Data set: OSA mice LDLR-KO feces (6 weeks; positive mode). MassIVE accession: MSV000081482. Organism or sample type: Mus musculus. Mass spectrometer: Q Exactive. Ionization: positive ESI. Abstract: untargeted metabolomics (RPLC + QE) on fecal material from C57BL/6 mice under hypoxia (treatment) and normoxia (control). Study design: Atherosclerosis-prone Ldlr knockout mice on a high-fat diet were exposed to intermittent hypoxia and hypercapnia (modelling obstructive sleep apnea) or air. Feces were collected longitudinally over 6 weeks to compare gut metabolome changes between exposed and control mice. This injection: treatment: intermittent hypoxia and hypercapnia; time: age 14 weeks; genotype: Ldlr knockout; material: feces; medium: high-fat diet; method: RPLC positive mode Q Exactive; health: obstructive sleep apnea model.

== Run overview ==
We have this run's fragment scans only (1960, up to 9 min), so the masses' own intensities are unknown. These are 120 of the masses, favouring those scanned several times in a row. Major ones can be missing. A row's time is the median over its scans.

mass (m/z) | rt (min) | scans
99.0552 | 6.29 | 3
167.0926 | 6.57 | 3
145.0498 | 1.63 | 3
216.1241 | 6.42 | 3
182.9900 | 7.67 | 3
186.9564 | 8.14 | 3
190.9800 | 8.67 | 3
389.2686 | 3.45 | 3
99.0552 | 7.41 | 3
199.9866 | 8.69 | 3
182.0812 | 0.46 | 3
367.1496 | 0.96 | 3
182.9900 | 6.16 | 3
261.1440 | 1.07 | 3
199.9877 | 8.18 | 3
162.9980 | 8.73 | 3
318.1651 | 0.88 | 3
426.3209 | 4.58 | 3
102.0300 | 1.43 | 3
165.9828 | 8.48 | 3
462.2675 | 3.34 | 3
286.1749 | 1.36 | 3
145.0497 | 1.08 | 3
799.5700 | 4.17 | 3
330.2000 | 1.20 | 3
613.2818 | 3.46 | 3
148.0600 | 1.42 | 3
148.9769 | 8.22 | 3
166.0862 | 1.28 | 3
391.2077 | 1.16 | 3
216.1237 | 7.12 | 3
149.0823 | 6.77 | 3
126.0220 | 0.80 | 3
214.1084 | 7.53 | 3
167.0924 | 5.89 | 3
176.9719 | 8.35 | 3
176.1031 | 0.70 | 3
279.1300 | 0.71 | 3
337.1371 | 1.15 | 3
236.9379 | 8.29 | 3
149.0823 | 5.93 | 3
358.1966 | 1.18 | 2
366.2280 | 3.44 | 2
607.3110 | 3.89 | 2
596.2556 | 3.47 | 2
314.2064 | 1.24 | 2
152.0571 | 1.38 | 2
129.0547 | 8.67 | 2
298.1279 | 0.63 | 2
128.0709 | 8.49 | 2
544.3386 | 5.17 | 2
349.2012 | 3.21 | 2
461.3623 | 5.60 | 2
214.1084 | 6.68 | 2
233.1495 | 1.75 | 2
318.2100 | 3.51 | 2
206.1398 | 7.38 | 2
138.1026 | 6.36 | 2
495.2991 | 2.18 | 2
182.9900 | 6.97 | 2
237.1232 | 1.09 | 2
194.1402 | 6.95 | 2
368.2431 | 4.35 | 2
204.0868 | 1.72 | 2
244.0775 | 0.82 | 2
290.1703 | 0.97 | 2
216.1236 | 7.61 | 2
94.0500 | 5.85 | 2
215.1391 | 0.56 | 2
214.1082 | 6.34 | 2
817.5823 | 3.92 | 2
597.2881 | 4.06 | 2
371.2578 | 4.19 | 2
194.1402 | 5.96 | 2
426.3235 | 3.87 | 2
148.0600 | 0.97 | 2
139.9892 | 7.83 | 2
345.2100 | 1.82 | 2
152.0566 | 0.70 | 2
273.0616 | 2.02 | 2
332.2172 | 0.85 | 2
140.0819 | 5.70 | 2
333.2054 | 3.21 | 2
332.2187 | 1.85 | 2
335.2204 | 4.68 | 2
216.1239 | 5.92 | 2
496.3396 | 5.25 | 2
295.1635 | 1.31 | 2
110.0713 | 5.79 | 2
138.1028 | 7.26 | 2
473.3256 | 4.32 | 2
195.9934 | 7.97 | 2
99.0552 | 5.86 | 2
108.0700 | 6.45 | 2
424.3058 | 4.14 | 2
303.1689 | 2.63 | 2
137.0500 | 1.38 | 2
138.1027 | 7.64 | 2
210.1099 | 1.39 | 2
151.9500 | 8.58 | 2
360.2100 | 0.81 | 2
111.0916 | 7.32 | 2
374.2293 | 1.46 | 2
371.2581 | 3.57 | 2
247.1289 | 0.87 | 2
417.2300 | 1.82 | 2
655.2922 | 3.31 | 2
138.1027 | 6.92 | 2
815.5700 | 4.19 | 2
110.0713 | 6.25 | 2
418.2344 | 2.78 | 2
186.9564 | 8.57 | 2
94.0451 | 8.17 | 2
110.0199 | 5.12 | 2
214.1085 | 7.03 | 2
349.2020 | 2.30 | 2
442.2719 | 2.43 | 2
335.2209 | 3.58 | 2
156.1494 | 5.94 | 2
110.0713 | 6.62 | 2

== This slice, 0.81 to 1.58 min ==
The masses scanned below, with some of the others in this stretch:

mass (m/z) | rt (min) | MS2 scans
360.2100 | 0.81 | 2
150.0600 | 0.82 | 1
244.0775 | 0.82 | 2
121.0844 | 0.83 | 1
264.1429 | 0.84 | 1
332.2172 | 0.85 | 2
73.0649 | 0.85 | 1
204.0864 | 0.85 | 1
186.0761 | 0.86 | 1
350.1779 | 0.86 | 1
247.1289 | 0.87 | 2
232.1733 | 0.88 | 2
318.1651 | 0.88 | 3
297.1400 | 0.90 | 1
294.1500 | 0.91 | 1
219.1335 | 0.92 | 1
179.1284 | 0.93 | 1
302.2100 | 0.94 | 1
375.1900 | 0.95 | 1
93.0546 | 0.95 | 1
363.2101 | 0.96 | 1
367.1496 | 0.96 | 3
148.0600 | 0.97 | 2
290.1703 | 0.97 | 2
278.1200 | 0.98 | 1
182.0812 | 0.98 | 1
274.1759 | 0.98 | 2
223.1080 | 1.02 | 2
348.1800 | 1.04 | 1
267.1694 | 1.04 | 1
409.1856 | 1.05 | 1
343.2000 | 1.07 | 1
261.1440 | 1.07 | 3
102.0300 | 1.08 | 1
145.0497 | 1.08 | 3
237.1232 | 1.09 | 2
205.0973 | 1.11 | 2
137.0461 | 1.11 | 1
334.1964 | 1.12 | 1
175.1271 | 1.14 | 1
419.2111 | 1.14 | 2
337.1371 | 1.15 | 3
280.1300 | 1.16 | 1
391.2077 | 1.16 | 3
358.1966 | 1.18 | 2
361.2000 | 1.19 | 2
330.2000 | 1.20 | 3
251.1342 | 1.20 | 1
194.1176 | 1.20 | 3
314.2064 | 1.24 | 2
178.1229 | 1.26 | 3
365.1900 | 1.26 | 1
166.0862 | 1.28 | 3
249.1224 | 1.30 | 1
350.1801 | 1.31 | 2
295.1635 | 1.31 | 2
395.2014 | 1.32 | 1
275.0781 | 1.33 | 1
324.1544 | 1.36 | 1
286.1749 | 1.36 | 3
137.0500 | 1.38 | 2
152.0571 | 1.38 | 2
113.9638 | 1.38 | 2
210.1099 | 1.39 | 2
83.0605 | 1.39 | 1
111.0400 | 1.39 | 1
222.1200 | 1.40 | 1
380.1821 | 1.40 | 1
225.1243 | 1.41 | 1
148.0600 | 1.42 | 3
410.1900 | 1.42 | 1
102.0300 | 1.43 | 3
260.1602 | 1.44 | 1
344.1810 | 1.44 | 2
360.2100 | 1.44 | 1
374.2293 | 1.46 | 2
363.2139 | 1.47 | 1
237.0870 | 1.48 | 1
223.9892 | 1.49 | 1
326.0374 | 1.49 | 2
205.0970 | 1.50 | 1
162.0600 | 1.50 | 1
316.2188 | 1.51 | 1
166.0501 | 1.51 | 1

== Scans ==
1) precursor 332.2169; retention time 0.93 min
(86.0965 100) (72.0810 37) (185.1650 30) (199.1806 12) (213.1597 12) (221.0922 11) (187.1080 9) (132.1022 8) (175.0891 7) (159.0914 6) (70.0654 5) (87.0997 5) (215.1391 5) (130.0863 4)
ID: Ion C15H30N3O5+, likely [M+H]+ of C15H29N3O5; structure open. Confidence 0.96.
Structure candidates for C15H29N3O5 [M+H]+, most likely first: Leu-Val-Thr, CC(C)CC(N)C(=O)NC(C(=O)NC(C(=O)O)C(C)O)C(C)C, p=0.09 | Ile-Val-Thr, CCC(C)C(N)C(=O)NC(C(=O)NC(C(=O)O)C(C)O)C(C)C, p=0.03 | other, p=0.88

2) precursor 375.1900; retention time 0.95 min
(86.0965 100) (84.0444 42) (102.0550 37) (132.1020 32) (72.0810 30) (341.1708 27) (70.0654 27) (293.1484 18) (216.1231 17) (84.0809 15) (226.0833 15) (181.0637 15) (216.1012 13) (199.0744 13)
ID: Ion C15H27N4O7+, likely [M+H]+ of C15H26N4O7; structure open. Confidence 0.96.
Structure candidates for C15H26N4O7 [M+H]+, most likely first: Asn-Glu-Ile, CCC(C)C(NC(=O)C(CCC(=O)O)NC(=O)C(N)CC(N)=O)C(=O)O, p=0.09 | Asn-Glu-Leu, CC(C)CC(NC(=O)C(CCC(=O)O)NC(=O)C(N)CC(N)=O)C(=O)O, p=0.06 | other, p=0.85

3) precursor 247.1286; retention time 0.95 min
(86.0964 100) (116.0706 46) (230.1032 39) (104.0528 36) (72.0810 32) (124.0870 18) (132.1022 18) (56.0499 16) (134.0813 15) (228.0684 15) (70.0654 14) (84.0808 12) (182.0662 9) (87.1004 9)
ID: Ion C10H19N2O5+, likely [M+H]+ of C10H18N2O5; structure open. Confidence 1.00.

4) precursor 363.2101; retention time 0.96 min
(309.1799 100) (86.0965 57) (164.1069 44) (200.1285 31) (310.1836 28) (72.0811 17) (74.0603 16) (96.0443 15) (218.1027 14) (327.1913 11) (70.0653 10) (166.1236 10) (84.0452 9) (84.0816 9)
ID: Ion C16H31N2O7+, likely [M+H]+ of C16H30N2O7; structure open. Confidence 0.96.

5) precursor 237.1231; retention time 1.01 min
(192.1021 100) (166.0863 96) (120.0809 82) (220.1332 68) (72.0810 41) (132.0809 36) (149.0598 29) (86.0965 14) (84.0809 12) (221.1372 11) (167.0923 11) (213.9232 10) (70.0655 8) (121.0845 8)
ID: Ion C12H17N2O3+, likely [M+H]+ of C12H16N2O3; structure open. Confidence 0.94.

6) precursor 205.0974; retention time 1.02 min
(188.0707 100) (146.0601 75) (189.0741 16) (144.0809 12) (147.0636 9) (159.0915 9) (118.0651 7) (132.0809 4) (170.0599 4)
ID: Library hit: Tryptophan; C11H12N2O2; [M+H]+; NC(Cc1c[nH]c2ccccc12)C(=O)O. Alternative with the same formula: O=C(O)CNCc1c[nH]c2ccccc12.

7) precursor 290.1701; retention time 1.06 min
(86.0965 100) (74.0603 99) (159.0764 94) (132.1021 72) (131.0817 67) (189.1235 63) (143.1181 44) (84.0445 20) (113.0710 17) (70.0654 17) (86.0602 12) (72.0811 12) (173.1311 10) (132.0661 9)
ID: Ion C12H24N3O5+, likely [M+H]+ of C12H23N3O5; structure open. Confidence 1.00.
Structure candidates for C12H23N3O5 [M+H]+, most likely first: Thr-Gly-Leu, CC(C)CC(NC(=O)CNC(=O)C(N)C(C)O)C(=O)O, p=0.29 | Thr-Gly-Ile, CCC(C)C(NC(=O)CNC(=O)C(N)C(C)O)C(=O)O, p=0.13 | other, p=0.58

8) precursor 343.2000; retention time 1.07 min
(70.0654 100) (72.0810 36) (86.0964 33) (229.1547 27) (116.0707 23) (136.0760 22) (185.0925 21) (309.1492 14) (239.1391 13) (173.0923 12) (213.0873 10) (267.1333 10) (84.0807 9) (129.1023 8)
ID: Ion C15H27N4O5+, likely [M+H]+ of C15H26N4O5; structure open. Confidence 0.99.

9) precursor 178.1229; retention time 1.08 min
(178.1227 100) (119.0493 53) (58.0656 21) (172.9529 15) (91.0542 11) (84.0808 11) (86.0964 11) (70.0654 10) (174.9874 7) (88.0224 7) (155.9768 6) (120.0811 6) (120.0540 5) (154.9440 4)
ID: Composition C11H16NO+; not identified further. Confidence 0.99.
Structure candidates for C11H16NO [M]+, most likely first: (2-formylphenyl)methyl-trimethylazanium, C[N+](C)(C)Cc1ccccc1C=O, p=0.28 | (3-formylphenyl)methyl-trimethylazanium, C[N+](C)(C)Cc1cccc(C=O)c1, p=0.22 | trimethyl(phenacyl)azanium, C[N+](C)(C)CC(=O)c1ccccc1, p=0.10 | other, p=0.40

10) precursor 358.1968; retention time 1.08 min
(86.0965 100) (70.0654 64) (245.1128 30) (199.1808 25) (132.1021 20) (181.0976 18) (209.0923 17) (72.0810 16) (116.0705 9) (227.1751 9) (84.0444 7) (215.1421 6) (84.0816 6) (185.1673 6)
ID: Ion C16H28N3O6+, likely [M+H]+ of C16H27N3O6; structure open. Confidence 0.98.
Structure candidates for C16H27N3O6 [M+H]+, most likely first: Pro-Glu-Ile, CCC(C)C(NC(=O)C(CCC(=O)O)NC(=O)C1CCCN1)C(=O)O, p=0.12 | Glu-Ile-Pro, CCC(C)C(NC(=O)C(N)CCC(=O)O)C(=O)N1CCCC1C(=O)O, p=0.03 | other, p=0.85

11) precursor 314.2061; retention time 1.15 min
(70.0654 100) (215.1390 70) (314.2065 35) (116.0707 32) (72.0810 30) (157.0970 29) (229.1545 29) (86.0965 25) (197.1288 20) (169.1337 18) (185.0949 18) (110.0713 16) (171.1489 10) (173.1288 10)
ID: Ion C15H28N3O4+, likely [M+H]+ of C15H27N3O4; structure open. Confidence 0.95.

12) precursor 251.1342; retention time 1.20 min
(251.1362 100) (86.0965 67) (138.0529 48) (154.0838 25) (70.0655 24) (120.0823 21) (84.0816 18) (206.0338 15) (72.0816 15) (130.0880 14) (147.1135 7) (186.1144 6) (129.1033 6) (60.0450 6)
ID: Ion C11H20N2NaO3+, likely [M+Na]+ of C11H20N2O3; structure open. Confidence 0.70. Likely class: Carboxylic acids and derivatives.

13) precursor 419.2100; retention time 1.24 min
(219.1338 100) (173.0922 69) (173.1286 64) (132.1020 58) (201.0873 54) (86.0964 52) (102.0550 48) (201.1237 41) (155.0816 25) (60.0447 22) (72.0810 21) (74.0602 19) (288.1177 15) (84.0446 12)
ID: Ion C17H31N4O8+, likely [M+H]+ of C17H30N4O8; structure open. Confidence 0.98. Likely class: Polypeptides.

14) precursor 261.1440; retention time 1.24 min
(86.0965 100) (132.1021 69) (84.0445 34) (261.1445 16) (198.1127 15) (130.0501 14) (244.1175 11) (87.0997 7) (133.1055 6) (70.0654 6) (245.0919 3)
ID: gamma-Glutamylleucine, C11H20N2O5, [M+H]+, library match (level 2). SMILES CC(C)CC(N=C(O)CCC(N)C(=O)O)C(=O)O A positional isomer or stereoisomer could give the same spectrum.

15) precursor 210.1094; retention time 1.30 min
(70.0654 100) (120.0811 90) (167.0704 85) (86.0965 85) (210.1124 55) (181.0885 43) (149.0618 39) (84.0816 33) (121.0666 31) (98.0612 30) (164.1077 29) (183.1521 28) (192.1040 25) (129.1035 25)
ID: Small ions: 98.0612 C5H8NO+, 86.0965 C5H12N+, 84.0816 C5H10N+, 70.0654 C4H8N+. Commonly read as 86.0965 (leucine or isoleucine immonium), 84.0816 (lysine or pipecolate immonium), 70.0654 (proline immonium), though other structures fit.

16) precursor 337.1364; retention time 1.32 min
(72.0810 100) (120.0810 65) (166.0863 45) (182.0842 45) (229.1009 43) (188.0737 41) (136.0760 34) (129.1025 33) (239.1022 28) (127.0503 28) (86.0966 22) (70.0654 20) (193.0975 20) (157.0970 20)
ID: Small ions: 120.0810 C8H10N+, 86.0966 C5H12N+, 72.0810 C4H10N+, 70.0654 C4H8N+. Commonly read as 120.0810 (phenylalanine immonium), 86.0966 (leucine or isoleucine immonium), 70.0654 (proline immonium), though other structures fit.

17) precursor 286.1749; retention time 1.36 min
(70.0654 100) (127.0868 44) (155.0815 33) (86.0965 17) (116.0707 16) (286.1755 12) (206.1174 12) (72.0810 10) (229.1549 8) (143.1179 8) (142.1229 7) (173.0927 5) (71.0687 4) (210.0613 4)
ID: Ion C13H24N3O4+, likely [M+H]+ of C13H23N3O4; structure open. Confidence 0.98.
Structure candidates for C13H23N3O4 [M+H]+, most likely first: Gly-Pro-Ile, CCC(C)C(NC(=O)C1CCCN1C(=O)CN)C(=O)O, p=0.16 | Gly-Pro-Leu, CC(C)CC(NC(=O)C1CCCN1C(=O)CN)C(=O)O, p=0.10 | other, p=0.74

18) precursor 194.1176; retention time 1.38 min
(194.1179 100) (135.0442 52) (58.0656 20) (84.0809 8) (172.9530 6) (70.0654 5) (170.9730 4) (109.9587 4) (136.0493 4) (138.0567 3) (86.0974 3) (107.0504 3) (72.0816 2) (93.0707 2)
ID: Composition C11H16NO2+; not identified further. Confidence 0.99.

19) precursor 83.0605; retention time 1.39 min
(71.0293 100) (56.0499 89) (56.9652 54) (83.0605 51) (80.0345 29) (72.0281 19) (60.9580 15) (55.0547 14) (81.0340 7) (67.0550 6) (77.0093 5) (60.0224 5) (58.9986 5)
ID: Best ion formula, uncertain: C4H7N2+. A better scan would help confirm this. Some main peaks are unassigned, so the spectrum may be mixed.

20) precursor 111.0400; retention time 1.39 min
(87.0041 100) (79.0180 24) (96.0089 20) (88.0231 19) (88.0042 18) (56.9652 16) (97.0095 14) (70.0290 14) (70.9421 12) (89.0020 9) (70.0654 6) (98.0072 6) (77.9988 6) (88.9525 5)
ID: No annotation.

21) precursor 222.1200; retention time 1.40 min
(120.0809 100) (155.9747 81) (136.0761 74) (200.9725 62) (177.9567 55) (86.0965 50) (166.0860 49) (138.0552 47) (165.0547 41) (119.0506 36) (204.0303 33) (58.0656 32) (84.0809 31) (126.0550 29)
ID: Small ions: 86.0965 C5H12N+, 84.0809 C5H10N+, 58.0656 C3H8N+. Commonly read as 86.0965 (leucine or isoleucine immonium), 84.0809 (lysine or pipecolate immonium), though other structures fit.

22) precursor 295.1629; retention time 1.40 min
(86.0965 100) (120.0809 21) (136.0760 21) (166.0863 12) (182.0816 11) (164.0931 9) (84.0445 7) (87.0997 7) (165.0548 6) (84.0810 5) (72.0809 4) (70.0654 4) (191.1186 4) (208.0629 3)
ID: Likely H-Tyr-Leu-OH, CC(C)CC(NC(=O)C(N)Cc1ccc(O)cc1)C(=O)O or a close isomer (C15H22N2O4, [M+H]+). Confidence 0.75.

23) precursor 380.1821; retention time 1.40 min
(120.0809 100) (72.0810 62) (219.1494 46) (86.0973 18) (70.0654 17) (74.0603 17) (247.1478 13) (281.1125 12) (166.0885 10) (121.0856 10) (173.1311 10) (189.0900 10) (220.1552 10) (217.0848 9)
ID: Likely Val-Phe-Asp, CC(C)C(N)C(=O)NC(Cc1ccccc1)C(=O)NC(CC(=O)O)C(=O)O or a close isomer (C18H25N3O6, [M+H]+). Confidence 0.70. Likely class: Polypeptides.

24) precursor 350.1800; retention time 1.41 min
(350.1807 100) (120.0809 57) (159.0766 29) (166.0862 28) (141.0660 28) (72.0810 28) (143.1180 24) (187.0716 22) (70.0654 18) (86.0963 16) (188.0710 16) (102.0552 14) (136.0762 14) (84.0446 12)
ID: Best ion formula, uncertain: C15H28NO8+. A better scan would help confirm this. Confidence 0.79.

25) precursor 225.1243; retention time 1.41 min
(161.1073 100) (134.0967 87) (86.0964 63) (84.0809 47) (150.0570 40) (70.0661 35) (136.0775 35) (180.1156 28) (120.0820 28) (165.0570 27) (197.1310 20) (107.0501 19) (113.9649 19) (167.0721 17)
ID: Ion C11H17N2O3+, likely [M+H]+ of C11H16N2O3; structure open. A better scan would help confirm this. Confidence 0.74.

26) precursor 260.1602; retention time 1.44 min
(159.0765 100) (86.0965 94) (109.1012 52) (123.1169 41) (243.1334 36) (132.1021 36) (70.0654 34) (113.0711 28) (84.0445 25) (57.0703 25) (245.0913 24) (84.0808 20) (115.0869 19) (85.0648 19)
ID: Best ion formula, uncertain: C11H22N3O4+. Confidence 0.50.

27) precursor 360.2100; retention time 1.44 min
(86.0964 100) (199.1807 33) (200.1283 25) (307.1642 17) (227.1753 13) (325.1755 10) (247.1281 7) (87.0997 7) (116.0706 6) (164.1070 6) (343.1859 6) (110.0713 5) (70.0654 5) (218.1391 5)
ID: Tentatively Leu-Leu-Asp, CC(C)CC(N)C(=O)NC(CC(C)C)C(=O)NC(CC(=O)O)C(=O)O or a related isomer (C16H29N3O6, [M+H]+). Confidence 0.51.
Structure candidates for C16H29N3O6 [M+H]+, most likely first: Leu-Leu-Asp, CC(C)CC(N)C(=O)NC(CC(C)C)C(=O)NC(CC(=O)O)C(=O)O, p=0.30 | Leu-Ile-Asp, CCC(C)C(NC(=O)C(N)CC(C)C)C(=O)NC(CC(=O)O)C(=O)O, p=0.07 | Ile-Leu-Asp, CCC(C)C(N)C(=O)NC(CC(C)C)C(=O)NC(CC(=O)O)C(=O)O, p=0.05 | Ile-Ile-Asp, CCC(C)C(N)C(=O)NC(C(=O)NC(CC(=O)O)C(=O)O)C(C)CC, p=0.05 | other, p=0.53

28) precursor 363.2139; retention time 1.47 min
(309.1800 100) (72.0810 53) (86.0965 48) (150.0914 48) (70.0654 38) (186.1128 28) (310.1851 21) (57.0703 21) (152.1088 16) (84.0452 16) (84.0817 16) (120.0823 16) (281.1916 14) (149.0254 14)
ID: Ion C16H31N2O7+, likely [M+H]+ of C16H30N2O7; structure open. Confidence 0.90.

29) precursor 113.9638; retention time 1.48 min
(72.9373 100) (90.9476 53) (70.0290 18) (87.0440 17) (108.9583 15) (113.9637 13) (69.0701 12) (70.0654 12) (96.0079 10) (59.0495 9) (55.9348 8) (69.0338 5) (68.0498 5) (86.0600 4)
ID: Reads as iron adduct ion (FeC2H4NO+). Confidence 0.97.

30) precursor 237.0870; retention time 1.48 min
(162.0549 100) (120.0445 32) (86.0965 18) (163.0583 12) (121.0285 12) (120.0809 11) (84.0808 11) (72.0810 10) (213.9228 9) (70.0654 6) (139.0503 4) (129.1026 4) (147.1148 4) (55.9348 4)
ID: Likely 2-[(4-acetamidobenzoyl)amino]acetic acid, CC(=O)Nc1ccc(C(=O)NCC(=O)O)cc1 (C11H12N2O4, [M+H]+). Confidence 0.73.
Structure candidates for C11H12N2O4 [M+H]+, most likely first: 2-[(4-acetamidobenzoyl)amino]acetic acid, CC(=O)Nc1ccc(C(=O)NCC(=O)O)cc1, p=0.73 | other, p=0.27

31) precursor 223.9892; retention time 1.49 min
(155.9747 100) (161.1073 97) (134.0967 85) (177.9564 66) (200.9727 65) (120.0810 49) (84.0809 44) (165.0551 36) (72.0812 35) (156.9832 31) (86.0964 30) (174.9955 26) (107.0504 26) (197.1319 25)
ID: Likely inorganic or metal-containing ion. A better scan would help confirm this. Confidence 0.76.

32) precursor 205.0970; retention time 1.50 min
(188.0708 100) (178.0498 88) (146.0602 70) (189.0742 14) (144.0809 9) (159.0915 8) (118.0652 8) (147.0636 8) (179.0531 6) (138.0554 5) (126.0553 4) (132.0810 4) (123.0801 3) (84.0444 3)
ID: Likely Tryptophan, NC(Cc1c[nH]c2ccccc12)C(=O)O (C11H12N2O2, [M+H]+). Confidence 0.88.
Structure candidates for C11H12N2O2 [M+H]+, most likely first: Tryptophan, NC(Cc1c[nH]c2ccccc12)C(=O)O, p=0.88 | other, p=0.12

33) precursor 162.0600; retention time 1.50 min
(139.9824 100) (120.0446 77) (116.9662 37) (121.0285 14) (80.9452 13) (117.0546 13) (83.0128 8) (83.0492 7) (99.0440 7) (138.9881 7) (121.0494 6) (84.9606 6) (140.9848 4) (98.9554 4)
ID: Unassigned.

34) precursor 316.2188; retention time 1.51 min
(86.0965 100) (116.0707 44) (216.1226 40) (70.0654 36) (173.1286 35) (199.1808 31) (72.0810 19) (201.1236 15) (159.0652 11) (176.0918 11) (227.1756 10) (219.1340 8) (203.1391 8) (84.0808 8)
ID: Small ions: 116.0707 C5H10NO2+, 86.0965 C5H12N+, 84.0808 C5H10N+, 72.0810 C4H10N+, 70.0654 C4H8N+. Commonly read as 86.0965 (leucine or isoleucine immonium), 70.0654 (proline immonium), though other structures fit.

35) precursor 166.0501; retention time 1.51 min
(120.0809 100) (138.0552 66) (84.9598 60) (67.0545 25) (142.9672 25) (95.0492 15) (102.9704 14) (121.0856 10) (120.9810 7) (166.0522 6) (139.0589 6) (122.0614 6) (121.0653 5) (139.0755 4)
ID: Best ion formula, uncertain: C8H8NO3+. The call may need more than this one scan. Some main peaks are unassigned, so the spectrum may be mixed.

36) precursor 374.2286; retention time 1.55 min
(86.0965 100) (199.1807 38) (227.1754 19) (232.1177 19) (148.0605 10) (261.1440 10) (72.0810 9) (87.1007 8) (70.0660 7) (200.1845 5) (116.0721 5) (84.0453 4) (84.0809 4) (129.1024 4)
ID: Tentatively Ile-Ile-Glu, CCC(C)C(N)C(=O)NC(C(=O)NC(CCC(=O)O)C(=O)O)C(C)CC or a related isomer (C17H31N3O6, [M+H]+). Confidence 0.51.
Structure candidates for C17H31N3O6 [M+H]+, most likely first: Ile-Ile-Glu, CCC(C)C(N)C(=O)NC(C(=O)NC(CCC(=O)O)C(=O)O)C(C)CC, p=0.16 | Leu-Leu-Glu, CC(C)CC(N)C(=O)NC(CC(C)C)C(=O)NC(CCC(=O)O)C(=O)O, p=0.10 | Ile-Leu-Glu, CCC(C)C(N)C(=O)NC(CC(C)C)C(=O)NC(CCC(=O)O)C(=O)O, p=0.07 | Leu-Ile-Glu, CCC(C)C(NC(=O)C(N)CC(C)C)C(=O)NC(CCC(=O)O)C(=O)O, p=0.05 | other, p=0.62

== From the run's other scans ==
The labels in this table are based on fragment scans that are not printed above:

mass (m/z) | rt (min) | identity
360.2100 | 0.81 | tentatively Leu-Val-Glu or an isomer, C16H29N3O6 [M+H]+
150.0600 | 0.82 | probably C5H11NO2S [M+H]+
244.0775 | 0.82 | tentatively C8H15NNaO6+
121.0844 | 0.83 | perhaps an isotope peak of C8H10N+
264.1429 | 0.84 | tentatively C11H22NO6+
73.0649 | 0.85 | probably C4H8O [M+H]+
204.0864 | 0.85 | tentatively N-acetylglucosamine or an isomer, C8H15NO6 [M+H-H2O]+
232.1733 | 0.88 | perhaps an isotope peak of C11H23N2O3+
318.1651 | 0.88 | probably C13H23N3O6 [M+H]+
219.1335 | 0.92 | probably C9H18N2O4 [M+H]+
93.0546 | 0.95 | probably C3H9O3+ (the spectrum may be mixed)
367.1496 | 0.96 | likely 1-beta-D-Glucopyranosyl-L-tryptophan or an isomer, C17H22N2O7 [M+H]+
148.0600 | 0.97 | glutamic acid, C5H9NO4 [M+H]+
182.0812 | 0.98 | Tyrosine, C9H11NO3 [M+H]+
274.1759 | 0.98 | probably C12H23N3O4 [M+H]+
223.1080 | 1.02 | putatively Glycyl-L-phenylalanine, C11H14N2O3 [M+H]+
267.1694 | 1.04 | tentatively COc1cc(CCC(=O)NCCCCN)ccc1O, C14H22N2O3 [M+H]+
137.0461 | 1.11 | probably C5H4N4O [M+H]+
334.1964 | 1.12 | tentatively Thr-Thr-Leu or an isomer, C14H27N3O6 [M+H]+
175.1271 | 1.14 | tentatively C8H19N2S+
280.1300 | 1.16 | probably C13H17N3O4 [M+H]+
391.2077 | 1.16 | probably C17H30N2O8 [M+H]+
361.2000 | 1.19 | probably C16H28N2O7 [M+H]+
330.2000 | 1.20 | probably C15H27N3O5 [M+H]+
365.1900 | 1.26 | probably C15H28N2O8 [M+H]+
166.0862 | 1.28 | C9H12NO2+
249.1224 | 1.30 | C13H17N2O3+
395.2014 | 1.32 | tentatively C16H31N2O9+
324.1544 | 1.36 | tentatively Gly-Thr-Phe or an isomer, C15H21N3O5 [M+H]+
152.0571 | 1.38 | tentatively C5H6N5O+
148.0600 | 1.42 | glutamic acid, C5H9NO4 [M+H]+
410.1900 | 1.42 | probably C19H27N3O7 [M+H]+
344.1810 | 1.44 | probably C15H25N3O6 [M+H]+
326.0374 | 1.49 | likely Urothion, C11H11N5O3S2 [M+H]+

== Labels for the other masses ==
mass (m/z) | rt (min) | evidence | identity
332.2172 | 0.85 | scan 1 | probably C15H29N3O5 [M+H]+
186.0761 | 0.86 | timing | probably [M+H-2H2O]+ of the molecule that gives 204.0864 (tentatively N-acetylglucosamine or an isomer)
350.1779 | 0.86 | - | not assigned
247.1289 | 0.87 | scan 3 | probably C10H18N2O5 [M+H]+
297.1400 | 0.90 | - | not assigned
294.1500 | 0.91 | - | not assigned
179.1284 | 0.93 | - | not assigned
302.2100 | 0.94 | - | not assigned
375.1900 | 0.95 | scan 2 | probably C15H26N4O7 [M+H]+
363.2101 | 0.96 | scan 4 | probably C16H30N2O7 [M+H]+
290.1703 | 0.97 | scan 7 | probably C12H23N3O5 [M+H]+
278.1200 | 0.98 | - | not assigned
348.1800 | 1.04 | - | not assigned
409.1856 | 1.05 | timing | probably [2M+H]+ of the molecule that gives 205.0973 (putatively Tryptophan or an isomer)
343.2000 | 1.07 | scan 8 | probably C15H26N4O5 [M+H]+
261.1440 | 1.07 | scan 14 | putatively gamma-Glutamylleucine or an isomer, C11H20N2O5 [M+H]+
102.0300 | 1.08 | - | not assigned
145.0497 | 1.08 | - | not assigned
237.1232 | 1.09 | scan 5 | probably C12H16N2O3 [M+H]+
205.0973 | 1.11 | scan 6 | putatively Tryptophan or an isomer, C11H12N2O2 [M+H]+
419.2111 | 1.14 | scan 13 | probably C17H30N4O8 [M+H]+
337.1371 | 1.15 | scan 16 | not assigned
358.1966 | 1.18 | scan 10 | probably C16H27N3O6 [M+H]+
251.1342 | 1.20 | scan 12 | probably C11H20N2O3 [M+Na]+
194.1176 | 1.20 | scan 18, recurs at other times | C11H16NO2+ (perhaps background, or a peak's tail)
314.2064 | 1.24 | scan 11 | probably C15H27N3O4 [M+H]+
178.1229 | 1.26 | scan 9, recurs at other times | C11H16NO+ (perhaps background, or a peak's tail)
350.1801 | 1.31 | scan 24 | tentatively C15H28NO8+
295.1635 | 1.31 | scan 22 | likely H-Tyr-Leu-OH or an isomer, C15H22N2O4 [M+H]+
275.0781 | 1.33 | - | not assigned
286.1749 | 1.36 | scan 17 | probably C13H23N3O4 [M+H]+
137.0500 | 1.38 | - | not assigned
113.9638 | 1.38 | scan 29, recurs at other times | probably an iron adduct ion (perhaps background, or a peak's tail)
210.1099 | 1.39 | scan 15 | not assigned
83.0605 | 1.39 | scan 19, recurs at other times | tentatively C4H7N2+ (the spectrum may be mixed) (perhaps background, or a peak's tail)
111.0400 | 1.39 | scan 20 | not assigned
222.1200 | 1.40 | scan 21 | not assigned
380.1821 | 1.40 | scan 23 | likely Val-Phe-Asp or an isomer, C18H25N3O6 [M+H]+
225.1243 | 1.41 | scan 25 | probably C11H16N2O3 [M+H]+
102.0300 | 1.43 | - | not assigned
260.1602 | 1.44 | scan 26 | tentatively C11H22N3O4+
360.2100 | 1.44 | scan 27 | tentatively Leu-Leu-Asp or an isomer, C16H29N3O6 [M+H]+
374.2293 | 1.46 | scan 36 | tentatively Ile-Ile-Glu or an isomer, C17H31N3O6 [M+H]+
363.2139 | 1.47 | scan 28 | probably C16H30N2O7 [M+H]+
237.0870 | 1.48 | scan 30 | likely 2-[(4-acetamidobenzoyl)amino]acetic acid, C11H12N2O4 [M+H]+
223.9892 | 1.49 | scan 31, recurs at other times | probably an inorganic or metal-containing ion (perhaps background, or a peak's tail)
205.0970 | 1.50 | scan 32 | likely Tryptophan, C11H12N2O2 [M+H]+
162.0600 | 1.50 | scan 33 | not assigned
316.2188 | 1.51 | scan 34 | not assigned
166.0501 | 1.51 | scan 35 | tentatively C8H8NO3+ (the spectrum may be mixed)

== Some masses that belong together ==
- At 0.85 min, 2 masses probably come from one molecule, tentatively N-acetylglucosamine or an isomer (C8H15NO6): 204.0864 [M+H-H2O]+ and 186.0761 [M+H-2H2O]+.
- At 1.11 min, 2 masses probably come from one molecule, putatively Tryptophan or an isomer (C11H12N2O2): 205.0973 [M+H]+ and 409.1856 [2M+H]+.